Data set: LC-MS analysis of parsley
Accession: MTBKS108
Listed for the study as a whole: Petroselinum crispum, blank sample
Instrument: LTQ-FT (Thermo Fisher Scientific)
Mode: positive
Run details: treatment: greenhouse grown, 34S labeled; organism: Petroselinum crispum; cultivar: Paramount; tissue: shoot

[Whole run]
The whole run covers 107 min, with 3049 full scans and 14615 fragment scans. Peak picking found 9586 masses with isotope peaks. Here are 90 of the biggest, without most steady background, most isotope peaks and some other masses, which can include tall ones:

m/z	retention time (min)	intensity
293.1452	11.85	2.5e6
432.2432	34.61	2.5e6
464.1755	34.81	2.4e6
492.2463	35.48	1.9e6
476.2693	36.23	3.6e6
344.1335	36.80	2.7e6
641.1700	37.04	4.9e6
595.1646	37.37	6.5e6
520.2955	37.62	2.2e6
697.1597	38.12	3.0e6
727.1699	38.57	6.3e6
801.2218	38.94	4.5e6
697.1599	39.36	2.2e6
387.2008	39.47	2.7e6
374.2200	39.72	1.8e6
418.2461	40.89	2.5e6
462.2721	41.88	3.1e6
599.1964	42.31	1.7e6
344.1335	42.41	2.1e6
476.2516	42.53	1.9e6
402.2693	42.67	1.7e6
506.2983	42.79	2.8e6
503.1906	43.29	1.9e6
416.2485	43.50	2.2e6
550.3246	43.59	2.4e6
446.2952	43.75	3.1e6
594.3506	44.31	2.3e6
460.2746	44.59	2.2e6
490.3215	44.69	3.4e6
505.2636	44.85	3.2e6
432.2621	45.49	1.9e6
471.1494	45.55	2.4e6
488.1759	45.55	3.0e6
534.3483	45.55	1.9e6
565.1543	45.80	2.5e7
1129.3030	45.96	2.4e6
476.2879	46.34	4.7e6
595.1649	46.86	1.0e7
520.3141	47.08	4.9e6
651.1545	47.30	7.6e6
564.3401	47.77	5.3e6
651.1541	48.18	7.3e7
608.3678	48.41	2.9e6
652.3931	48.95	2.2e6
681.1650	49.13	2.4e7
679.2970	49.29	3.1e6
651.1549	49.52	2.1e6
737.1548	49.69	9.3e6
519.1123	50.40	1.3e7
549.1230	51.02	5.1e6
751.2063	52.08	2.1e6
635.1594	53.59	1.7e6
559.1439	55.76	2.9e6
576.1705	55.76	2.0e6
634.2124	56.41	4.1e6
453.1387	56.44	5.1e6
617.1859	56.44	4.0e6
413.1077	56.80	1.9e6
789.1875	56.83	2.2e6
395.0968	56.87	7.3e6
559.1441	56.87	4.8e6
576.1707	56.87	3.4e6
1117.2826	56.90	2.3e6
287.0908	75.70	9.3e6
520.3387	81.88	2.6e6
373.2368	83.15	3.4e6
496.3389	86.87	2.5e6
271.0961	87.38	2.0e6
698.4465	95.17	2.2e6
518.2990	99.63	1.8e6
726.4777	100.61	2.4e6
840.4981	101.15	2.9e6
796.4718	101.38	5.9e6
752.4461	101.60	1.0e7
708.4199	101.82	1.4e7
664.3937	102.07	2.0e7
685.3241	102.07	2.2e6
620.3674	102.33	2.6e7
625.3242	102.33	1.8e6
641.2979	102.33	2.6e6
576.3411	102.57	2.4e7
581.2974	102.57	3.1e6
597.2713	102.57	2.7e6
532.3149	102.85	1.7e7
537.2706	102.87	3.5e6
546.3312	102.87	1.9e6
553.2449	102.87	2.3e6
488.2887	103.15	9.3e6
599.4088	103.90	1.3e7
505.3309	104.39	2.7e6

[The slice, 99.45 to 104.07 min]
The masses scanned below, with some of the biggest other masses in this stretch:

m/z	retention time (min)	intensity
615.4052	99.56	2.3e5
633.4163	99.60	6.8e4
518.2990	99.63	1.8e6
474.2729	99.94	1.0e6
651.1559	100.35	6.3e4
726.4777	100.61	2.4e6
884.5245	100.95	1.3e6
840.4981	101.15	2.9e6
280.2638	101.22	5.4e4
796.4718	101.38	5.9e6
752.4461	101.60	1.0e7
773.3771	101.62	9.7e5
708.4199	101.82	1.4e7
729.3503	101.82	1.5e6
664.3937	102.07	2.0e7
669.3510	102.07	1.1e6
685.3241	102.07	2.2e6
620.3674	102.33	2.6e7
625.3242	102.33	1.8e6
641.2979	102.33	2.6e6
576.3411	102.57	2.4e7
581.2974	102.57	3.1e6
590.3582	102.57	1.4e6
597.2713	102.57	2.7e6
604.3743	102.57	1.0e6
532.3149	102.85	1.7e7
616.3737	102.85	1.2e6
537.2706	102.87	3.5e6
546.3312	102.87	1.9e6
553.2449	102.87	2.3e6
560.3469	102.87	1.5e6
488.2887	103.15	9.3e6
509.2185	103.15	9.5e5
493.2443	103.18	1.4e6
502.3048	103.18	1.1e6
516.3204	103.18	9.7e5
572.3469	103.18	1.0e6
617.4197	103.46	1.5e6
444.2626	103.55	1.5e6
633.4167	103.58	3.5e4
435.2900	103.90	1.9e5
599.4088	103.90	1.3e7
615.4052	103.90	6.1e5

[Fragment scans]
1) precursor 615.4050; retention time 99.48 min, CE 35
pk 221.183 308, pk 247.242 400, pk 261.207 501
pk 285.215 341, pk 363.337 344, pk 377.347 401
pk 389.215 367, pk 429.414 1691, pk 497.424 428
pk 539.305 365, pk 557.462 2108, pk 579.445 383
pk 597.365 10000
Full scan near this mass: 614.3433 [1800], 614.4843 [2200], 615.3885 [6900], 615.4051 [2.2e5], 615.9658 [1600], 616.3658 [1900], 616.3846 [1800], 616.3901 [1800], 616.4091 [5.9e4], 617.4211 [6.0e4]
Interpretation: Best ion formula, uncertain: C40H55O5+. Another ion of the same compound would help confirm this. Much of the strong signal is not assigned to this ion.

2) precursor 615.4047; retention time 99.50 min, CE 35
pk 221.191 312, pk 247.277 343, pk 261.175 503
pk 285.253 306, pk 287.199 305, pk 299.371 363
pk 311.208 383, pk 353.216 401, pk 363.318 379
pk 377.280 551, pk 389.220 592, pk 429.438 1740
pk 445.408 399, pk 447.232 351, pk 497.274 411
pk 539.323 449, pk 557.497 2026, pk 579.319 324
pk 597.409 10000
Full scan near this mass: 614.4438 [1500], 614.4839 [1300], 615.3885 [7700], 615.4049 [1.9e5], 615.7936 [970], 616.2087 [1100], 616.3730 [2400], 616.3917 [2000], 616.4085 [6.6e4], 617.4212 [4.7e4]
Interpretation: Best ion formula, uncertain: C40H55O5+. Another ion of the same compound would help confirm this. Much of the strong signal is not assigned to this ion.

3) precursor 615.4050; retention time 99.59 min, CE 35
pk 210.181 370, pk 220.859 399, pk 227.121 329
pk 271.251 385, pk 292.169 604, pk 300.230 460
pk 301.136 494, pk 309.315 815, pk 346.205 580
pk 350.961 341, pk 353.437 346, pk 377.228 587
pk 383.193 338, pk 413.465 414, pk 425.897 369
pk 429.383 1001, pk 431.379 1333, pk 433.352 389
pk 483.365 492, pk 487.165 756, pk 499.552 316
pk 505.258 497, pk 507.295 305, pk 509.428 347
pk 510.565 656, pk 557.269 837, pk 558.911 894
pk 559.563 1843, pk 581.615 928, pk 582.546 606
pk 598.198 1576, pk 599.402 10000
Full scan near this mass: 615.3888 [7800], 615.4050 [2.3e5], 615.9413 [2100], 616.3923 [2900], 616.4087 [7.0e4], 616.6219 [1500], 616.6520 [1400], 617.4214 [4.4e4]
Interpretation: Best ion formula, uncertain: C40H55O5+. Another ion of the same compound would help confirm this. Much of the strong signal is not assigned to this ion.

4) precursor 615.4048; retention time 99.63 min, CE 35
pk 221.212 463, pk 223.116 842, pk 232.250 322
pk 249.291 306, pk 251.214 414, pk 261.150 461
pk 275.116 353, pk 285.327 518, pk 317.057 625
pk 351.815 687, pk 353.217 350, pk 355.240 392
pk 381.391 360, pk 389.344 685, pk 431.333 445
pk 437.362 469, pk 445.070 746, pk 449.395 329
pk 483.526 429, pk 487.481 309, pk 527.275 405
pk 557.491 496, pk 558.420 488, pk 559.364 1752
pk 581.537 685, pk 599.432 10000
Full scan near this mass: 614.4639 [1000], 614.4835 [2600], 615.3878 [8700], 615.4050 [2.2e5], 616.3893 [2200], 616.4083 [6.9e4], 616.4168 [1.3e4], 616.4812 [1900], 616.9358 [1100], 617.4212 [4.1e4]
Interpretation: Best ion formula, uncertain: C40H55O5+. Another ion of the same compound would help confirm this. Much of the strong signal is not assigned to this ion.

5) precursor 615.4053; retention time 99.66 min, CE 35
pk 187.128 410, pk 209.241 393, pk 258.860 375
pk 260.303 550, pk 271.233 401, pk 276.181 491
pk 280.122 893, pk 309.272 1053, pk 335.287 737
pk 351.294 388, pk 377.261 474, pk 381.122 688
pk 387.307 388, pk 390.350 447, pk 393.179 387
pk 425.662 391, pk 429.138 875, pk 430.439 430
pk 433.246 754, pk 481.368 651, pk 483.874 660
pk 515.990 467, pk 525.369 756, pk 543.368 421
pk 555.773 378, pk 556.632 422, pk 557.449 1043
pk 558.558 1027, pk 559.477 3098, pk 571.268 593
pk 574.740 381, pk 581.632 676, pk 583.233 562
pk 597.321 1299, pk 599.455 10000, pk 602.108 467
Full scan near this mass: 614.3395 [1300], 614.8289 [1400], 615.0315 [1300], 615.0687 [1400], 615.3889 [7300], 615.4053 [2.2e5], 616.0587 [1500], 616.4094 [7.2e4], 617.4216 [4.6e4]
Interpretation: Best ion formula, uncertain: C40H55O5+. Another ion of the same compound would help confirm this. Much of the strong signal is not assigned to this ion.

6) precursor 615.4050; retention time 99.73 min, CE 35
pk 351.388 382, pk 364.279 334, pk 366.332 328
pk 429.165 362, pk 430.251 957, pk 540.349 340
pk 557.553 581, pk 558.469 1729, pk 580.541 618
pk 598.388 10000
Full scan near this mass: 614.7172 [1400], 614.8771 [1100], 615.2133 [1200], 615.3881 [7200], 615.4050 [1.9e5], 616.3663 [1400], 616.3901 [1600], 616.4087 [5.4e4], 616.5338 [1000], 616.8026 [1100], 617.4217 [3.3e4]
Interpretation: Best ion formula, uncertain: C40H55O5+. Another ion of the same compound would help confirm this. Much of the strong signal is not assigned to this ion.

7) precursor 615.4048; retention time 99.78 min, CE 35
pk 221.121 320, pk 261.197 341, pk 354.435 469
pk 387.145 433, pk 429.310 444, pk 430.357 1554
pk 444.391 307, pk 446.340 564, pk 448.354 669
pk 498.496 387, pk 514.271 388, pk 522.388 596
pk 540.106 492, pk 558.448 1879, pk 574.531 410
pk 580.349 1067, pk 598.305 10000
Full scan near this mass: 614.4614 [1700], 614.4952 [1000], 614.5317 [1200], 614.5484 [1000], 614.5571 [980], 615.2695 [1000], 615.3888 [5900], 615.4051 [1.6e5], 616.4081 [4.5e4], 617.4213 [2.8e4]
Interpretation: Best ion formula, uncertain: C40H55O5+. Another ion of the same compound would help confirm this. Much of the strong signal is not assigned to this ion.

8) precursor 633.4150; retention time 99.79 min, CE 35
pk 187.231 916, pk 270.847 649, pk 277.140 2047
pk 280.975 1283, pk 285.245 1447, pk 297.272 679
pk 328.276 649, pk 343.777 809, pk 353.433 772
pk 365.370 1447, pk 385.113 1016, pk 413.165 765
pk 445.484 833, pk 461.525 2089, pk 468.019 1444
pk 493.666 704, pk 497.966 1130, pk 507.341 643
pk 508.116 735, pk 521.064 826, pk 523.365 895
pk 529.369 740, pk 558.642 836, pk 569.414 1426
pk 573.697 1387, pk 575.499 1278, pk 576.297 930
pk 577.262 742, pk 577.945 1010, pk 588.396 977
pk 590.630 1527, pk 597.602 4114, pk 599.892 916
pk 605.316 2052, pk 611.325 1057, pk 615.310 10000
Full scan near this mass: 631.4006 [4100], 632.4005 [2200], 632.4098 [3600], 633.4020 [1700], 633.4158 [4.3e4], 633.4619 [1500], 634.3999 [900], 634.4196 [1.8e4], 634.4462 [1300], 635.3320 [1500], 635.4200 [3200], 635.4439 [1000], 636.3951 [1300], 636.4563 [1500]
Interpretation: Best ion formula, uncertain: C40H57O6+. A better scan would help confirm this. Much of the strong signal is not assigned to this ion.

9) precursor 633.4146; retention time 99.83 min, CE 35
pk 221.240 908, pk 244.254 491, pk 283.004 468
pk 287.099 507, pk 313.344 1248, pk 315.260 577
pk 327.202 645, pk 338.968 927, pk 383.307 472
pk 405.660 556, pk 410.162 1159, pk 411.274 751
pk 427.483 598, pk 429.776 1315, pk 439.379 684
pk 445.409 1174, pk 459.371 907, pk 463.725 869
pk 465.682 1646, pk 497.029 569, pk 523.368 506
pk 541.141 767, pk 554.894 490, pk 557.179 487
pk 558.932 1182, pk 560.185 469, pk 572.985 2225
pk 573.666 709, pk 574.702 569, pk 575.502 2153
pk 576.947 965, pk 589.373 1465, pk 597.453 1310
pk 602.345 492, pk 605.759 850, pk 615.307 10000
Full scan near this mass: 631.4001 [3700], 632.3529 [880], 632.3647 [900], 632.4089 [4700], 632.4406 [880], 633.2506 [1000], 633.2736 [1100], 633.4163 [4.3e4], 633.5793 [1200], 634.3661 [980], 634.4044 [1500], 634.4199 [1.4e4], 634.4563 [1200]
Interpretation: Best ion formula, uncertain: C40H57O6+. A better scan would help confirm this. Much of the strong signal is not assigned to this ion.

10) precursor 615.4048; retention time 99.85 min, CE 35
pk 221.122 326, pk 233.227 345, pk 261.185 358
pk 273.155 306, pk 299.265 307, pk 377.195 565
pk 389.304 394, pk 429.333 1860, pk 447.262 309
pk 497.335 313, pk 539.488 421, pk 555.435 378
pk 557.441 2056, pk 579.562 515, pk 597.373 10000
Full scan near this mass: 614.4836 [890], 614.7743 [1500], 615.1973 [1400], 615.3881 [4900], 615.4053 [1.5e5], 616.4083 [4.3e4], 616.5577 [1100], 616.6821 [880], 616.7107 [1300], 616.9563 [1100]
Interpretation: Best ion formula, uncertain: C40H55O5+. Another ion of the same compound would help confirm this. Much of the strong signal is not assigned to this ion.

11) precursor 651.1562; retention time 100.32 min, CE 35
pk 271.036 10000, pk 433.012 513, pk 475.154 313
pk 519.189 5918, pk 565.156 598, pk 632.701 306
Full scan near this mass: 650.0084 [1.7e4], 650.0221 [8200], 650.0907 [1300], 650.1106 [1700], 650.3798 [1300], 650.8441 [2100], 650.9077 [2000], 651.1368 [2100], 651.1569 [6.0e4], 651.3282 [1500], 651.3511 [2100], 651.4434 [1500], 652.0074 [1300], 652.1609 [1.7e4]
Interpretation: Ranked ion formulas (unconfirmed): C40H28O7P+ 0.35. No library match.

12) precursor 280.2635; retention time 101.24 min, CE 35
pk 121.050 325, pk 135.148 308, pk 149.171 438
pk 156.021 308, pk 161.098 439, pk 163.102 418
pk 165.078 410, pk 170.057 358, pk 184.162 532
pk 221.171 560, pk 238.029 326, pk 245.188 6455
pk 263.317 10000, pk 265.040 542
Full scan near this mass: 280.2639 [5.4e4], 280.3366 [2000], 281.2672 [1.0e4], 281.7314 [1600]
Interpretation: The ion is C18H34NO+. A better scan would help confirm this. Much of the strong signal is not assigned to this ion.

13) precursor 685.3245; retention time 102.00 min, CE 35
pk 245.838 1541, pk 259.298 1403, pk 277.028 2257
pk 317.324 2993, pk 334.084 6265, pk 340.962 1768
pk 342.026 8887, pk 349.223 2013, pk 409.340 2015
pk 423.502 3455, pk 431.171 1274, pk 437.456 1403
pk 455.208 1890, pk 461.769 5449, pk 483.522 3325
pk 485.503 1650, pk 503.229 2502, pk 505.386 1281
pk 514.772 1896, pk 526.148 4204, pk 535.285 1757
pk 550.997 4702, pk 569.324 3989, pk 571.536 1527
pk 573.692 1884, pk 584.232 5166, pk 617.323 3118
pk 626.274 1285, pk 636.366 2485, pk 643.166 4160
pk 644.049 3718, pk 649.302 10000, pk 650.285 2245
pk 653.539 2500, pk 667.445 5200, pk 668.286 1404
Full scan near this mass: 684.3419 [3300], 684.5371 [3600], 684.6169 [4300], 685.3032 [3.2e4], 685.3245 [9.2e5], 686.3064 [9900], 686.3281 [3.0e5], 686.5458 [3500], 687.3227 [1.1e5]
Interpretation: Neutral losses: 2 H2O to 649.302. Ranked ion formulas (unconfirmed): C39H49N4O3S2+ 0.16. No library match.

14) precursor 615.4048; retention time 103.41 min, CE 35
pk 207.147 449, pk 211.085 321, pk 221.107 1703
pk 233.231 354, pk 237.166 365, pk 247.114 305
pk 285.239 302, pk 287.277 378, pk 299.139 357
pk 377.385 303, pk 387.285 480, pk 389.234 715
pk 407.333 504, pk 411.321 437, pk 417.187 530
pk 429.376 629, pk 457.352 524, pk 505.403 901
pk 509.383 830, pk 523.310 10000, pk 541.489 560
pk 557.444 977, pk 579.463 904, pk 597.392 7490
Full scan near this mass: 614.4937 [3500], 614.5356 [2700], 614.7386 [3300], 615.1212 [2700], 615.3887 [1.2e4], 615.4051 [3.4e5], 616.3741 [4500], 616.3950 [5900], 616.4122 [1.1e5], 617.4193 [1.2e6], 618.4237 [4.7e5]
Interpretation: Ranked ion formulas (unconfirmed): C32H59N2O7S+ 0.26. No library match.

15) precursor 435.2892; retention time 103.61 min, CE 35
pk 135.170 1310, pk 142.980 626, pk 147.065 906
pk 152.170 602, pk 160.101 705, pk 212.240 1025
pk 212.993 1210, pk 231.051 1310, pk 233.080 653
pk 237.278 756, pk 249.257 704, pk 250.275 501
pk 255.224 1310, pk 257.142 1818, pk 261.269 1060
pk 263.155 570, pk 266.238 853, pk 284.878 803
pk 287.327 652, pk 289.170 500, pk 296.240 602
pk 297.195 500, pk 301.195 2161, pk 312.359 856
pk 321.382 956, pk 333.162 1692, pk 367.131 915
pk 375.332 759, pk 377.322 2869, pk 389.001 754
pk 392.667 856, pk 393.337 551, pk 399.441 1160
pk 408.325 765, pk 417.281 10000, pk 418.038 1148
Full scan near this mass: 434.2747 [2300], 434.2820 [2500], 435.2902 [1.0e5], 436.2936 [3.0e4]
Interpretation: Best ion formula, uncertain: C29H39O3+. Much of the strong signal is not assigned to this ion.

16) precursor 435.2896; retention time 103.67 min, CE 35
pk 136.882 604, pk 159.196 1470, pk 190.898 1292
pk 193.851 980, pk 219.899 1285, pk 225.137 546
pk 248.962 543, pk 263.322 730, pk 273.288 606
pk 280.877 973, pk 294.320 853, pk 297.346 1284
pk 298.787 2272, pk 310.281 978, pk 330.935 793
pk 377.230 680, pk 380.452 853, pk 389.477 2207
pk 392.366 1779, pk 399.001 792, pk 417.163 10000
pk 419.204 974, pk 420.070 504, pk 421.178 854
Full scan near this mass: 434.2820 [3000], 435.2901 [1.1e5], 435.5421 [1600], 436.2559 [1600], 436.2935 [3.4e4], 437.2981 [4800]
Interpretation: Best ion formula, uncertain: C29H39O3+. A better scan would help confirm this. Much of the strong signal is not assigned to this ion.

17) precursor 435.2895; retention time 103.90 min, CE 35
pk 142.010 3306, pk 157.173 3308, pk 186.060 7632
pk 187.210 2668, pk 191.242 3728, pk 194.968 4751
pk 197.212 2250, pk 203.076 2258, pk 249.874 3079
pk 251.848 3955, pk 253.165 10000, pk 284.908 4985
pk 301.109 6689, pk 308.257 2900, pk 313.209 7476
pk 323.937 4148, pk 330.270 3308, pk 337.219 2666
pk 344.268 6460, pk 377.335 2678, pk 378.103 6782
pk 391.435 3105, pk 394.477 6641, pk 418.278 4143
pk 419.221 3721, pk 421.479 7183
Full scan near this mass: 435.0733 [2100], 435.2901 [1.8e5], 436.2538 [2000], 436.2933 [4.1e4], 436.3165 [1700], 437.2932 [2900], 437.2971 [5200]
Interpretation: Best ion formula, uncertain: C29H39O3+. A better scan would help confirm this. Much of the strong signal is not assigned to this ion.

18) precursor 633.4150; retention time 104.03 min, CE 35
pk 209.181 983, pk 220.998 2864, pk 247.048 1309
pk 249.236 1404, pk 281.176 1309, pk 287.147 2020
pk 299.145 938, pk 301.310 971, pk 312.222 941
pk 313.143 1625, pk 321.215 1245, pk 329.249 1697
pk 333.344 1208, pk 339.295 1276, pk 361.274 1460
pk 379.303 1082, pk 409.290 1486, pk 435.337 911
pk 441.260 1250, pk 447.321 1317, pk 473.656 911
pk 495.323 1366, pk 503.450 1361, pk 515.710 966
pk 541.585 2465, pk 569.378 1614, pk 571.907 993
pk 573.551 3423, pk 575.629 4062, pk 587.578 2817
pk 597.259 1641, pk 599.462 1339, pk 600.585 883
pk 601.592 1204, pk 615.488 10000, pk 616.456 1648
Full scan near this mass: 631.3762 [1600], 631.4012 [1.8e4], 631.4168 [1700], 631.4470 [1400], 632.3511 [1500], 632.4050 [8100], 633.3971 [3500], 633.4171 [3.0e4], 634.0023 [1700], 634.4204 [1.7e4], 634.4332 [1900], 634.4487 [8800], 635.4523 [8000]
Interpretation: Best ion formula, uncertain: C40H57O6+. Much of the strong signal is not assigned to this ion.

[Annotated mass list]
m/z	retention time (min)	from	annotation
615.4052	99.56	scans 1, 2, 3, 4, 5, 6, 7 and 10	tentatively C40H55O5+ (the spectrum may be mixed)
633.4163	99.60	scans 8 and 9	tentatively C40H57O6+ (the spectrum may be mixed)
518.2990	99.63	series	likely an ethoxylated polymer, in a series with steps of C2H4O
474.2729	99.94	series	likely an ethoxylated polymer, in a series with steps of C2H4O
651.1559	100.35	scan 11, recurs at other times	unlabelled (perhaps background, or a peak's tail)
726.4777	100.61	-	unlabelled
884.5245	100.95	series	likely an ethoxylated polymer, in a series with steps of C2H4O
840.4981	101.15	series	likely an ethoxylated polymer, in a series with steps of C2H4O
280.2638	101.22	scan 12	probably C18H34NO+ (the spectrum may be mixed)
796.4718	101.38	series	likely an ethoxylated polymer, in a series with steps of C2H4O
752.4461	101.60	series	likely an ethoxylated polymer, in a series with steps of C2H4O
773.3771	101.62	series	likely an ethoxylated polymer, in a series with steps of C2H4O
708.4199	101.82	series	likely an ethoxylated polymer, in a series with steps of C2H4O
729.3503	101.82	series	likely an ethoxylated polymer, in a series with steps of C2H4O
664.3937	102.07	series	likely an ethoxylated polymer, in a series with steps of C2H4O
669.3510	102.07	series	likely an ethoxylated polymer, in a series with steps of C2H4O
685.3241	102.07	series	likely an ethoxylated polymer, in a series with steps of C2H4O
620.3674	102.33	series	likely an ethoxylated polymer, in a series with steps of C2H4O
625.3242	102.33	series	likely an ethoxylated polymer, in a series with steps of C2H4O
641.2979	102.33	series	likely an ethoxylated polymer, in a series with steps of C2H4O
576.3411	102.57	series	likely an ethoxylated polymer, in a series with steps of C2H4O
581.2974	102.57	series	likely an ethoxylated polymer, in a series with steps of C2H4O
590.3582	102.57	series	likely an ethoxylated polymer, in a series with steps of C2H4O
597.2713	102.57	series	likely an ethoxylated polymer, in a series with steps of C2H4O
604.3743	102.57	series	likely an ethoxylated polymer, in a series with steps of C2H4O
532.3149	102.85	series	likely an ethoxylated polymer, in a series with steps of C2H4O
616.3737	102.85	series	likely an ethoxylated polymer, in a series with steps of C2H4O
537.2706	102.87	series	likely an ethoxylated polymer, in a series with steps of C2H4O
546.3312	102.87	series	likely an ethoxylated polymer, in a series with steps of C2H4O
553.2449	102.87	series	likely an ethoxylated polymer, in a series with steps of C2H4O
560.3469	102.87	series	likely an ethoxylated polymer, in a series with steps of C2H4O
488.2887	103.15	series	likely an ethoxylated polymer, in a series with steps of C2H4O
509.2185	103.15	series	likely an ethoxylated polymer, in a series with steps of C2H4O
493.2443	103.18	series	likely an ethoxylated polymer, in a series with steps of C2H4O
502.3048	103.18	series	likely an ethoxylated polymer, in a series with steps of C2H4O
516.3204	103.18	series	likely an ethoxylated polymer, in a series with steps of C2H4O
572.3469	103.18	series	likely an ethoxylated polymer, in a series with steps of C2H4O
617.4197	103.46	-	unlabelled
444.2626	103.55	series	likely an ethoxylated polymer, in a series with steps of C2H4O
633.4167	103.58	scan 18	tentatively C40H57O6+ (the spectrum may be mixed)
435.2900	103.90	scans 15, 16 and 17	tentatively C29H39O3+ (the spectrum may be mixed)
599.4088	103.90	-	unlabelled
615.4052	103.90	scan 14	unlabelled